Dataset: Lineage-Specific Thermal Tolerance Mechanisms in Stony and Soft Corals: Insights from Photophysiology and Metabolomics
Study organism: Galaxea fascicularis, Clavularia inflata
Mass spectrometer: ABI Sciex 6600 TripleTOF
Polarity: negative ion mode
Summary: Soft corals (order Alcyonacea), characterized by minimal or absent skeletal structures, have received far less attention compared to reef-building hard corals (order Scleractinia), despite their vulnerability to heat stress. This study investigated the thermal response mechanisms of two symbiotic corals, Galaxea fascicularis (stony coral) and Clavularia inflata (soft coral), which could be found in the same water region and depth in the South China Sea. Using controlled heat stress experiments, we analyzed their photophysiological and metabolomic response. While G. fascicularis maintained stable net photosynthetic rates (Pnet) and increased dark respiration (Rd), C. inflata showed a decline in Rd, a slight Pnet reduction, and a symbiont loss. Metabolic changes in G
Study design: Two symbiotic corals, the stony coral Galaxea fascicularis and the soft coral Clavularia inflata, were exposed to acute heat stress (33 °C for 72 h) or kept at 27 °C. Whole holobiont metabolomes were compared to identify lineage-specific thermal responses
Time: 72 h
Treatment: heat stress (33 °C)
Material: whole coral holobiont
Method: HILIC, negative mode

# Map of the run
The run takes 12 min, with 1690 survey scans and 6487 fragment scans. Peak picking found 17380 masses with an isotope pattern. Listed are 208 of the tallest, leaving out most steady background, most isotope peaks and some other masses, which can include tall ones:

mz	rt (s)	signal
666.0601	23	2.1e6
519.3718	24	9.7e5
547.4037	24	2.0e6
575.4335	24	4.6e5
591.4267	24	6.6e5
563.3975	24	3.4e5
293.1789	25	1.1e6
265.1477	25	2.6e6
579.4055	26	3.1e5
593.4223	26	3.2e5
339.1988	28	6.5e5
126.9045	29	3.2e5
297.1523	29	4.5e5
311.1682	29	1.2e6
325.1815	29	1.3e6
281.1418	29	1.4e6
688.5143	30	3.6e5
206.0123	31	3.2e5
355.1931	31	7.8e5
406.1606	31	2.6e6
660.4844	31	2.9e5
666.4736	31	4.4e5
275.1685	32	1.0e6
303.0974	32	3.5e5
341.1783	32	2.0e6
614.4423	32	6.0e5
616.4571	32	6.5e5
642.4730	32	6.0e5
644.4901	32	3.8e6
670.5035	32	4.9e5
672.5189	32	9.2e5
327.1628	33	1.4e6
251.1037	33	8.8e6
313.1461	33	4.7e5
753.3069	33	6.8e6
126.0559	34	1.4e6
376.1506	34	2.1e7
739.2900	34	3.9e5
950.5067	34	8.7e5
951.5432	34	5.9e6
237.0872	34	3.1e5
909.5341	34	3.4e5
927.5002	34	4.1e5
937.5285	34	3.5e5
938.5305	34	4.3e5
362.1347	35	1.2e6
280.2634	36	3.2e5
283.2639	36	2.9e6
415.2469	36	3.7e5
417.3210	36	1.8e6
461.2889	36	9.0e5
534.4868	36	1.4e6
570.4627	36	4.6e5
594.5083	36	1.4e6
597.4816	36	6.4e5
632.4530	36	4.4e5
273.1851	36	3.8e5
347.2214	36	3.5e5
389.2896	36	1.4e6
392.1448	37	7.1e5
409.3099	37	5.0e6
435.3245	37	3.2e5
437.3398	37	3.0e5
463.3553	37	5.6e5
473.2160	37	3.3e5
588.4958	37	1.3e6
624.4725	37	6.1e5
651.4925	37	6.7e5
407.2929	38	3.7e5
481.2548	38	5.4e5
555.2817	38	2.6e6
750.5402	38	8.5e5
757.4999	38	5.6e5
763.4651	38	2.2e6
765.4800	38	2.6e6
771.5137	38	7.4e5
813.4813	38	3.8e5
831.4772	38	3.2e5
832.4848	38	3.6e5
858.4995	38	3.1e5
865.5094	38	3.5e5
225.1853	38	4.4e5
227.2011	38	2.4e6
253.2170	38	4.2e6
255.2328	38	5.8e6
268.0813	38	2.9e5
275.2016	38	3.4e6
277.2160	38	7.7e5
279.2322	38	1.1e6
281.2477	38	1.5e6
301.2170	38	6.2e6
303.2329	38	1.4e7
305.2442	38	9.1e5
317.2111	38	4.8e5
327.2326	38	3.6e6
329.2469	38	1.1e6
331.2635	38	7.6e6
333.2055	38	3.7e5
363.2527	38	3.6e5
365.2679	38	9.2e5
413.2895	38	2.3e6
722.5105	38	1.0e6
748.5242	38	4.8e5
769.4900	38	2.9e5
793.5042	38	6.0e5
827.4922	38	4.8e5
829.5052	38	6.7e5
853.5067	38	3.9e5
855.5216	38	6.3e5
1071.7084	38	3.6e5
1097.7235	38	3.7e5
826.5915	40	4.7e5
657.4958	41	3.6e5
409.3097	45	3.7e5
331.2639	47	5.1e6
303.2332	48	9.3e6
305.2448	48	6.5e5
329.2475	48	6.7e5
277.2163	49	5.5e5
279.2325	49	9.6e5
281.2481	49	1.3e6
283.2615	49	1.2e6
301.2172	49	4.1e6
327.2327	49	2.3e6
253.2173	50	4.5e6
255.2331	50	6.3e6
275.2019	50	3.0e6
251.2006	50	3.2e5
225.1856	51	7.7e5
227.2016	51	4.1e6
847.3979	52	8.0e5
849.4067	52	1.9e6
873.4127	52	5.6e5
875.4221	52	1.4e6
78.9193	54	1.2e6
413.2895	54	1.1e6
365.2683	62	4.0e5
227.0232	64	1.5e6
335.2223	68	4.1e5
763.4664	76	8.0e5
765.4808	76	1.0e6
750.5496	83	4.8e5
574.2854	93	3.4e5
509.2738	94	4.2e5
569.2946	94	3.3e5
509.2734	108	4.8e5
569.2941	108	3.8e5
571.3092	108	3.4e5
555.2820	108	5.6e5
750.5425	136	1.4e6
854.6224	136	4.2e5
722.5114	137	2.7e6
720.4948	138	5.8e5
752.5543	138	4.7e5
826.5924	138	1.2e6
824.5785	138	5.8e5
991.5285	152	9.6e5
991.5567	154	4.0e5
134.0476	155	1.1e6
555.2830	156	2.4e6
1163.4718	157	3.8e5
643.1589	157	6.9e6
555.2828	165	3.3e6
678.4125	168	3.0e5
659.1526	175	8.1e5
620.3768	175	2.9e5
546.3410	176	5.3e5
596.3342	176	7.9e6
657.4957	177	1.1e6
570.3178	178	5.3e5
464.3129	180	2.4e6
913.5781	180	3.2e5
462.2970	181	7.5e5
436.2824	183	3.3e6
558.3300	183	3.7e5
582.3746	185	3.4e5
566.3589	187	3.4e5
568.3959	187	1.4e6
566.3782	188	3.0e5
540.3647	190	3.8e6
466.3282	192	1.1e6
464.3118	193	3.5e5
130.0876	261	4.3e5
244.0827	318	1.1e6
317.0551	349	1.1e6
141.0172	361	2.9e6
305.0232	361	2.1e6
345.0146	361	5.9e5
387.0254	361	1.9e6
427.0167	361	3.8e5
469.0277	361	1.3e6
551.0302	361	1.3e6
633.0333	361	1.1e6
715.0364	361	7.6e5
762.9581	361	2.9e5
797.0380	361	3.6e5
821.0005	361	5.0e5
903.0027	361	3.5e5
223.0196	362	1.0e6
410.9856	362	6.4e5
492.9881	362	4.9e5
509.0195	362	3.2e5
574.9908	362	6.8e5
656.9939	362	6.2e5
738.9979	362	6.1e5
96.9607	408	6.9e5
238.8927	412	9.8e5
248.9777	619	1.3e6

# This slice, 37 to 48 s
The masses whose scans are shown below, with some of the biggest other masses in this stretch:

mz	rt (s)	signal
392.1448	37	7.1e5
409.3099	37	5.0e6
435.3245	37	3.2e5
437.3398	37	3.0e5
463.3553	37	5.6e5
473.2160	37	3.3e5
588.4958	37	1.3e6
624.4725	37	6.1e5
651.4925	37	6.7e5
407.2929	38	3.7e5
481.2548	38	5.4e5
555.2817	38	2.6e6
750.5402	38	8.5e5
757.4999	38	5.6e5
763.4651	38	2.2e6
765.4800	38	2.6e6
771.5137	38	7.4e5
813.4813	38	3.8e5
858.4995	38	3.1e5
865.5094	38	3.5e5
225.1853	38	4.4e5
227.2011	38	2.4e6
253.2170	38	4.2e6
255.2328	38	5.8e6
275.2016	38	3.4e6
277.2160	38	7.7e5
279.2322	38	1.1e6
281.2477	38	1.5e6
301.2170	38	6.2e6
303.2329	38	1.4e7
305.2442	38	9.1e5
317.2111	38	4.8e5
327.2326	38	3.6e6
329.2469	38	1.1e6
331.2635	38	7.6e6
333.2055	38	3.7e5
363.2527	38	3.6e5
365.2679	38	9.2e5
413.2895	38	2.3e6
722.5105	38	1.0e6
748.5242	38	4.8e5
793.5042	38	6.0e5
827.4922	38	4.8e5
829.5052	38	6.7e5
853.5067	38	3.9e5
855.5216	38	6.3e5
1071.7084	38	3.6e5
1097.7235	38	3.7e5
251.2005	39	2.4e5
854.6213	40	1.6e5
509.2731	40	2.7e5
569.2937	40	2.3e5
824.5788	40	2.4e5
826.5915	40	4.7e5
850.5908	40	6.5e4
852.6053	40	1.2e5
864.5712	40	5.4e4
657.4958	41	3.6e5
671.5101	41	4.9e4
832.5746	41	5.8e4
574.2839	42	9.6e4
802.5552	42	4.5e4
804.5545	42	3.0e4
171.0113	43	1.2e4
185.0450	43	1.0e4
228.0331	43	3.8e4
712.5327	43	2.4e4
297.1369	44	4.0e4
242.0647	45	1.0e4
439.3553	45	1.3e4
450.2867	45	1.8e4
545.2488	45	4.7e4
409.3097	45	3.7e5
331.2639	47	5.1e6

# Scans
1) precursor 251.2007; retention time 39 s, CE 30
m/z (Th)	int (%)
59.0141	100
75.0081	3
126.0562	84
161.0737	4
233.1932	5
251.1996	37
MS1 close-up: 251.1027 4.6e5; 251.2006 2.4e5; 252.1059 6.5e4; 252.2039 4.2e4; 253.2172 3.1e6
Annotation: Likely formula C16H28O2 ([M-H]-, ion C16H27O2-). Estimated probability 0.74. The spectrum may be mixed.
Peak formulas, by exact mass:
  m/z 59.0141 C2H3O2-
  m/z 233.1932 C16H25O- (H2O lost)
  m/z 251.1996 precursor

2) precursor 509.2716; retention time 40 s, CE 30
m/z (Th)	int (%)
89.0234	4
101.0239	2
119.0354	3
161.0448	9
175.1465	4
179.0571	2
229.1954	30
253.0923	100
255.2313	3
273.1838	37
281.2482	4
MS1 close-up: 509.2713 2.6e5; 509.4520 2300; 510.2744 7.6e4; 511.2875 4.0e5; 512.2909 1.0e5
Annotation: Likely the lipid MGMG 18:5 (C27H42O9, [M-H]-). Estimated probability 0.80.
Peak formulas, by exact mass:
  m/z 89.0234 C3H5O3-
  m/z 161.0448 C6H9O5-
  m/z 229.1954 C17H25-
  m/z 253.0923 C9H17O8-
  m/z 273.1838 C18H25O2-
  m/z 281.2482 C18H33O2-

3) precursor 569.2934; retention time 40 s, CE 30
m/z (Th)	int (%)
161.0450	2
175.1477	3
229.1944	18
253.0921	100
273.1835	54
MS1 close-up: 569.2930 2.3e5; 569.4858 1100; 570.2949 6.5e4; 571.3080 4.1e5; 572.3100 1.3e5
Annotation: Comes out with scan 2, and together they fit one molecule, C27H42O9, as [M-H]- there and [M+CH3COO]- here. Tentatively the lipid MGMG 18:5 (C27H42O9, [M+CH3COO]-). Estimated probability 0.57.
Peak formulas, by exact mass:
  m/z 229.1944 C17H25-
  m/z 253.0921 C9H17O8-
  m/z 273.1835 C18H25O2-

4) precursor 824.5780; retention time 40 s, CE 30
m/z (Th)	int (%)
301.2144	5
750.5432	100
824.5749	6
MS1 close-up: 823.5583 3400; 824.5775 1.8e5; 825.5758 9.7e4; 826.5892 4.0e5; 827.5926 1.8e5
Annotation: Likely formula C44H80NO7P ([M+CH3COO]-, ion C46H83NO9P-). Estimated probability 0.90.
Peak formulas, by exact mass:
  m/z 301.2144 C20H29O2-
  m/z 824.5749 precursor

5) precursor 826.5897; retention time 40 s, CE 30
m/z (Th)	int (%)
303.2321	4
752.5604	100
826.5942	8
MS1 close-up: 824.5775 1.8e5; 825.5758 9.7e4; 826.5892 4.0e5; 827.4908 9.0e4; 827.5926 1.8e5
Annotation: Likely formula C44H82NO7P ([M+CH3COO]-, ion C46H85NO9P-). Estimated probability 0.92. Class: Glycerophospholipids.
Peak formulas, by exact mass:
  m/z 303.2321 C20H31O2-
  m/z 826.5942 precursor

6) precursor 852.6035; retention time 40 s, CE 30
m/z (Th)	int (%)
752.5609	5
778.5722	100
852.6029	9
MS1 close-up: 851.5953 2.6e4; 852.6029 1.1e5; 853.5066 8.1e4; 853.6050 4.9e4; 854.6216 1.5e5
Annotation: Likely the lipid PC O-38:6 (C46H82NO7P, [M+CH3COO]-). What was isolated is the M+2 isotope of that ion. Estimated probability 0.79.

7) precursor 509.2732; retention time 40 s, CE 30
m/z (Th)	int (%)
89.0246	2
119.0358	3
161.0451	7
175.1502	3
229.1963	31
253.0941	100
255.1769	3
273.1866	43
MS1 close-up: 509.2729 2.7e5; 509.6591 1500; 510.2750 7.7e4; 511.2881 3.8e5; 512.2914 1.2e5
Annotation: Likely the lipid MGMG 18:5 (C27H42O9, [M-H]-). Estimated probability 0.80.
Peak formulas, by exact mass:
  m/z 161.0451 C6H9O5-
  m/z 229.1963 C17H25-
  m/z 253.0941 C9H17O8-
  m/z 273.1866 C18H25O2-

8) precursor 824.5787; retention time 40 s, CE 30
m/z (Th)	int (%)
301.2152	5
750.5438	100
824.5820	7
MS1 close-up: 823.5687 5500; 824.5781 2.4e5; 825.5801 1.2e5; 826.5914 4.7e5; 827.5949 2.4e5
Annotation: Ion formula C46H83NO9P-; adduct and structure open. Estimated probability 0.99. Class: Glycerophospholipids.
Peak formulas, by exact mass:
  m/z 301.2152 C20H29O2-
  m/z 824.5820 precursor

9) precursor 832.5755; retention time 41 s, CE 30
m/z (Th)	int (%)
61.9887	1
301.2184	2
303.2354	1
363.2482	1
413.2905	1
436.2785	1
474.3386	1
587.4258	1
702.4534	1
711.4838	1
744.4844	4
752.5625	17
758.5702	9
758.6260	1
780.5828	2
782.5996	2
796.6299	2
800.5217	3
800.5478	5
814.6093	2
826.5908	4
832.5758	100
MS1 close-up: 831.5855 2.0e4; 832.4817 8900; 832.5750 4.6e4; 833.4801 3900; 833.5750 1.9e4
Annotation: Ion formula probably C48H83NO8P-. Another ion of the same compound would help confirm this.

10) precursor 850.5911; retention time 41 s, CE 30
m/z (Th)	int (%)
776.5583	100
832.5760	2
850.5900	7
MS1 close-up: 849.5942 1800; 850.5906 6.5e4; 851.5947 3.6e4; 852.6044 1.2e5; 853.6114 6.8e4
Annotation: Likely the lipid PC O-38:6 (C46H82NO7P, [M+CH3COO]-). A better scan would help confirm this. Estimated probability 0.84.

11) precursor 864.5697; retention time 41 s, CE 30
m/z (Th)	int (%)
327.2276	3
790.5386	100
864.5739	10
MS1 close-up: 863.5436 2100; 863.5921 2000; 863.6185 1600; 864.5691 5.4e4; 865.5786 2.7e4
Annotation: Likely the lipid PC 38:6 (C46H80NO8P, [M+CH3COO]-). Estimated probability 0.84.

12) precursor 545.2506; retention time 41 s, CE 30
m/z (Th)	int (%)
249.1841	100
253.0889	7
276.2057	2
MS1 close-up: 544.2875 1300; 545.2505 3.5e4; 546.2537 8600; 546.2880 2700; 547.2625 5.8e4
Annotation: Likely the lipid MGMG 18:5 (C27H42O9, [M+Cl]-). Another ion of the same compound would help confirm this. Estimated probability 0.74.
Peak formulas, by exact mass:
  m/z 249.1841 C16H25O2-
  m/z 253.0889 C16H13O3-

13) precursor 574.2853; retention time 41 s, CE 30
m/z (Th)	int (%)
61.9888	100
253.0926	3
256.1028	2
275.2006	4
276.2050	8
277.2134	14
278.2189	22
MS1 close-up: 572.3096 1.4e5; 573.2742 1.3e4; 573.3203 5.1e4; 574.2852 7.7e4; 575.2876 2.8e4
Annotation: No annotation.

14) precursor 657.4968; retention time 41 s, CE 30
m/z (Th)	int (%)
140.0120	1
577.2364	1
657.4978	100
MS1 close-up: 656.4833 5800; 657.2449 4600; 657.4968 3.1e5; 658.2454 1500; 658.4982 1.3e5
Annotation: Tentatively the lipid PE-Cer 34:2;O2 (C36H71N2O6P, [M-H]-). A better scan would help confirm this. Estimated probability 0.59.

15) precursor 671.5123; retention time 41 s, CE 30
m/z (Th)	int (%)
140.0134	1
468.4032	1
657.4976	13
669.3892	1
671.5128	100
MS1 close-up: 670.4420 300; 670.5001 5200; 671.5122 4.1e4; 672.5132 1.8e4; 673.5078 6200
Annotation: Likely formula C37H73N2O6P ([M-H]-, ion C37H72N2O6P-). Estimated probability 0.71.
Peak formulas, by exact mass:
  m/z 657.4976 C36H70N2O6P- (CH2 lost)
  m/z 671.5128 precursor

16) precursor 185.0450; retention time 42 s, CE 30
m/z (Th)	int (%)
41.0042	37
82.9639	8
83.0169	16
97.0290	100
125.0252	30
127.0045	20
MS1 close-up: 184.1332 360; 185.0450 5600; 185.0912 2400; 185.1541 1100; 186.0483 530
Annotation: Ion formula C8H9O5-; adduct and structure open. Estimated probability 0.99.
Peak formulas, by exact mass:
  m/z 41.0042 C2HO-
  m/z 97.0290 C5H5O2- (C3H4O3 lost)
  m/z 125.0252 C6H5O3- (C2H4O2 lost)
  m/z 127.0045 C5H3O4- (C3H6O lost)

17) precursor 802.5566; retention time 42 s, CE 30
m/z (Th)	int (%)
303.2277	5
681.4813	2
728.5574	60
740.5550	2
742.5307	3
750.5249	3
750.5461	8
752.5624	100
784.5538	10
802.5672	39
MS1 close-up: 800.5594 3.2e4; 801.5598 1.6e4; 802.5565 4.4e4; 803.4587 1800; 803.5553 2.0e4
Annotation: Losses from the precursor: H2O to 784.5538, C2H2O3 to 728.5574.

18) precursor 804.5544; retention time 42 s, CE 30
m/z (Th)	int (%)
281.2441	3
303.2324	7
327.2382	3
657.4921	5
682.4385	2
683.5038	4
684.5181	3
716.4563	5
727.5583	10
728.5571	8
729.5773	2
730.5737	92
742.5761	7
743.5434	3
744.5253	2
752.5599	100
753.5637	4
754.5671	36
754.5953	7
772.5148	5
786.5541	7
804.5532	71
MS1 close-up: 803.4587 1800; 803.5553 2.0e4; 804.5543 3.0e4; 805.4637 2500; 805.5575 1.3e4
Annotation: Ion formula probably C46H79NO8P-.

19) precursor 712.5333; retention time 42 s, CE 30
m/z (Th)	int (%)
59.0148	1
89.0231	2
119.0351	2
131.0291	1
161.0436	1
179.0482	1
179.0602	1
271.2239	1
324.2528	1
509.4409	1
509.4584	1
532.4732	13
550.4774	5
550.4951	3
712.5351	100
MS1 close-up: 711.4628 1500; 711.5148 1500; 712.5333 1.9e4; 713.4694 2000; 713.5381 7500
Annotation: Likely formula C40H75NO9 ([M-H]-, ion C40H74NO9-). Estimated probability 0.96. Class: Sphingolipids.
Peak formulas, by exact mass:
  m/z 59.0148 C2H3O2-
  m/z 89.0231 C3H5O3-
  m/z 119.0351 C4H7O4-
  m/z 161.0436 C6H9O5-
  m/z 179.0482 C13H7O-
  m/z 324.2528 C19H34NO3-
  m/z 509.4584 C32H61O4-
  m/z 532.4732 C34H62NO3-
  m/z 550.4774 C34H64NO4-
  m/z 550.4951 C38H64NO-
  m/z 712.5351 precursor

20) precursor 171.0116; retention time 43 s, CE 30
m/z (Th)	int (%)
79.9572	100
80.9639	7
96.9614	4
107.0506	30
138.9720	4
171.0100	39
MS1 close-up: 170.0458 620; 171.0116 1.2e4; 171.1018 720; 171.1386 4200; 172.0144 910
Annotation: Likely formula C7H8O3S ([M-H]-, ion C7H7O3S-). Estimated probability 0.98.
Chance of each structure for C7H8O3S [M-H]-:
  p-Toluenesulfonic acid, Cc1ccc(S(=O)(=O)O)cc1 (0.21)
  2-Methylbenzenesulfonic acid, Cc1ccccc1S(=O)(=O)O (0.05)
  something else (0.74)
Peak formulas, by exact mass:
  m/z 80.9639 HO3S- (C7H6 lost)
  m/z 107.0506 C7H7O- (O2S lost)
  m/z 171.0100 precursor

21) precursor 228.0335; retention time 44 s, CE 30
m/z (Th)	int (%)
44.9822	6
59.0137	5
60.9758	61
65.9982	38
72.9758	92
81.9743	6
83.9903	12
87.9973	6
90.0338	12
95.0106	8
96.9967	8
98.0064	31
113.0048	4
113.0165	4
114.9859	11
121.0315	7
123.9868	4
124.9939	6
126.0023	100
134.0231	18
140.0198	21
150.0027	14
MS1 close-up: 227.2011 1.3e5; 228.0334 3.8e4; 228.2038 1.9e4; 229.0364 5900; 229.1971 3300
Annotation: Likely formula C9H11NO4S ([M-H]-, ion C9H10NO4S-). Estimated probability 0.88.
Peak formulas, by exact mass:
  m/z 44.9822 CHS-
  m/z 59.0137 C2H3O2-
  m/z 60.9758 CHOS-
  m/z 65.9982 C3NO-
  m/z 72.9758 C2HOS-
  m/z 81.9743 C3NS-
  m/z 83.9903 C3H2NS-
  m/z 90.0338 C6H4N-
  m/z 96.9967 CH5O3S-
  m/z 98.0064 C4H4NS-
  m/z 113.0048 C5H5OS-
  m/z 114.9859 C4H3O2S-
  m/z 126.0023 C5H4NOS-
  m/z 134.0231 C7H4NO2- (C2H6O2S lost)
  m/z 150.0027 C7H4NOS- (C2H6O3 lost)

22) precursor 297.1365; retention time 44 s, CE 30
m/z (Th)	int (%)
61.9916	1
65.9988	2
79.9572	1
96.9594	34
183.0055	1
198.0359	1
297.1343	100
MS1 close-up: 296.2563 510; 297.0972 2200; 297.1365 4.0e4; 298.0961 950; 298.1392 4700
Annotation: Likely formula C12H26O6S ([M-H]-, ion C12H25O6S-). Estimated probability 0.91. Class: Organic sulfuric acids and derivatives.
Peak formulas, by exact mass:
  m/z 96.9594 HO4S-
  m/z 297.1343 precursor

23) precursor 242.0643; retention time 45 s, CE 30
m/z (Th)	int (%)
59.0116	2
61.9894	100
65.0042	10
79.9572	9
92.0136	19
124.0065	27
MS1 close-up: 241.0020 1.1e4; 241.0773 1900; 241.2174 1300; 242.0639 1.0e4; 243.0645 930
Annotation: Ion formula probably C10H12NO6-. A better scan would help confirm this. Estimated probability 0.70.
Peak formulas, by exact mass:
  m/z 65.0042 C4HO-

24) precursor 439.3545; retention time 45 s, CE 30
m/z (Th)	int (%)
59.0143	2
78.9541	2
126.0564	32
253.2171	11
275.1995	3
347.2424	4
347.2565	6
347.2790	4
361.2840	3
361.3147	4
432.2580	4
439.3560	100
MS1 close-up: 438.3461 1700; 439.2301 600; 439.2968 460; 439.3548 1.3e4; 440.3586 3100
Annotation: Tentative formulas, best first: C25H47N2O4-, score 0.40.

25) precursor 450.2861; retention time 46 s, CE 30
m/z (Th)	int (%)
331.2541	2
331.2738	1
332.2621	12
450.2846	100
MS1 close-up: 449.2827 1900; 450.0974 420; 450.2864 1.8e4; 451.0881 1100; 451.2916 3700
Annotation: Ion formula probably C26H36N5O2-.

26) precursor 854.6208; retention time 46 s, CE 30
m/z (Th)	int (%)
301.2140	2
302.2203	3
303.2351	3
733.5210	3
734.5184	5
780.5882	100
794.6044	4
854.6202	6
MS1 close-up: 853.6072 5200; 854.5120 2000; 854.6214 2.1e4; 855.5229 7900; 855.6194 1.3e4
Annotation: Likely formula C46H86NO7P ([M+CH3COO]-, ion C48H89NO9P-). Estimated probability 0.93.
Peak formulas, by exact mass:
  m/z 780.5882 C45H83NO7P- (C3H6O2 lost)
  m/z 854.6202 precursor

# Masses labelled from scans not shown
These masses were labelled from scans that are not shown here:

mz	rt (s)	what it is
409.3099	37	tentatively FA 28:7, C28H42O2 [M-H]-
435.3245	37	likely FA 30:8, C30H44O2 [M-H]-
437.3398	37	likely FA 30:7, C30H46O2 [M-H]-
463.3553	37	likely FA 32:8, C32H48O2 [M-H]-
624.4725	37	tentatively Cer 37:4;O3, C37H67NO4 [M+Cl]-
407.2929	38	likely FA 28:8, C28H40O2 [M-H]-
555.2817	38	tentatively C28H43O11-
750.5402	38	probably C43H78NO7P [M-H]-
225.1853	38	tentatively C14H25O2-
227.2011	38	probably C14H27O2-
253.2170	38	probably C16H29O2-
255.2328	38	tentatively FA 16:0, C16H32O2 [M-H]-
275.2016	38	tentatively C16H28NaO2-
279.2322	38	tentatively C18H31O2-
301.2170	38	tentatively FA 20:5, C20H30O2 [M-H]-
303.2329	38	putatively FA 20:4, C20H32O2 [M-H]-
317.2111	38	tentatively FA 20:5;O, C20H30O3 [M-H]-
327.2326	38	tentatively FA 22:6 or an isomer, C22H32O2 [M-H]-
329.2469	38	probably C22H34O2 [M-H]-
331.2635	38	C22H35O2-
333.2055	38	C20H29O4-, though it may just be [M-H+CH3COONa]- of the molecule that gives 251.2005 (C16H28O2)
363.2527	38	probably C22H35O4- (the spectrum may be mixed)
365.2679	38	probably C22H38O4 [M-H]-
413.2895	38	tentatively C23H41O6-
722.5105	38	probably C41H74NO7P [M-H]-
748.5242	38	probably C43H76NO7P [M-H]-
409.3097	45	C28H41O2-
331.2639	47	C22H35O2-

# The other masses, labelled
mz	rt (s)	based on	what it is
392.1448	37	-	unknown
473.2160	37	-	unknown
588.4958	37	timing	probably [M-H]- of the molecule that gives 624.4725 (tentatively Cer 37:4;O3)
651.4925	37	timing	probably [M+NO3]- of the molecule that gives 624.4725 (tentatively Cer 37:4;O3)
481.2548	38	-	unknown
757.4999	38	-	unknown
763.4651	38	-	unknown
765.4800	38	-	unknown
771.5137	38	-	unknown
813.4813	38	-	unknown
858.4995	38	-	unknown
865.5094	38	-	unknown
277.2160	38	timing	probably [M+Na-2H]- of the molecule that gives 255.2328 (tentatively FA 16:0)
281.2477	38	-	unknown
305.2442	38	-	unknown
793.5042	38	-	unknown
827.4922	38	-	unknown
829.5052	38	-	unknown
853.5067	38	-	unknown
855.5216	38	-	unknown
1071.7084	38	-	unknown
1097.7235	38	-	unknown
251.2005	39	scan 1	probably C16H28O2 [M-H]- (the spectrum may be mixed)
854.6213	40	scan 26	probably C46H86NO7P [M+CH3COO]-
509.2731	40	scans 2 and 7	likely MGMG 18:5, C27H42O9 [M-H]-
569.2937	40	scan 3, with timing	probably [M+CH3COO]- of the molecule that gives 509.2731 (likely MGMG 18:5)
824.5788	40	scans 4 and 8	probably C44H80NO7P [M+CH3COO]-
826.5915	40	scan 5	probably C44H82NO7P [M+CH3COO]-
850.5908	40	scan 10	likely PC O-38:6, C46H82NO7P [M+CH3COO]-
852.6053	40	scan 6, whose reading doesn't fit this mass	unknown
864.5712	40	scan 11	likely PC 38:6, C46H80NO8P [M+CH3COO]-
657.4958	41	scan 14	tentatively PE-Cer 34:2;O2, C36H71N2O6P [M-H]-
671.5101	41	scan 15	probably C37H73N2O6P [M-H]-
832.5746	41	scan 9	tentatively C48H83NO8P-
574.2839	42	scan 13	unknown
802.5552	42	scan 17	unknown
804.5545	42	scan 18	tentatively C46H79NO8P-
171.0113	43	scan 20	probably C7H8O3S [M-H]-
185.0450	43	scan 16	C8H9O5-
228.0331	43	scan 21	probably C9H11NO4S [M-H]-
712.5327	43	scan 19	probably C40H75NO9 [M-H]-
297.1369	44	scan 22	probably C12H26O6S [M-H]-
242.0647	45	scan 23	tentatively C10H12NO6-
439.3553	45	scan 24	unknown
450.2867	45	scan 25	tentatively C26H36N5O2-
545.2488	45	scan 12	likely MGMG 18:5, C27H42O9 [M+Cl]-

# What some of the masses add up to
- At 37 s, 3 masses probably come from one molecule, tentatively Cer 37:4;O3 (C37H67NO4): 624.4725 [M+Cl]-, 588.4958 [M-H]- and 651.4925 [M+NO3]-.
- At 38 s, 2 masses probably come from one molecule, tentatively FA 16:0 (C16H32O2): 255.2328 [M-H]- and 277.2160 [M+Na-2H]-.
- At 40 s, 2 masses probably come from one molecule, likely MGMG 18:5 (C27H42O9): 509.2731 [M-H]- and 569.2937 [M+CH3COO]-.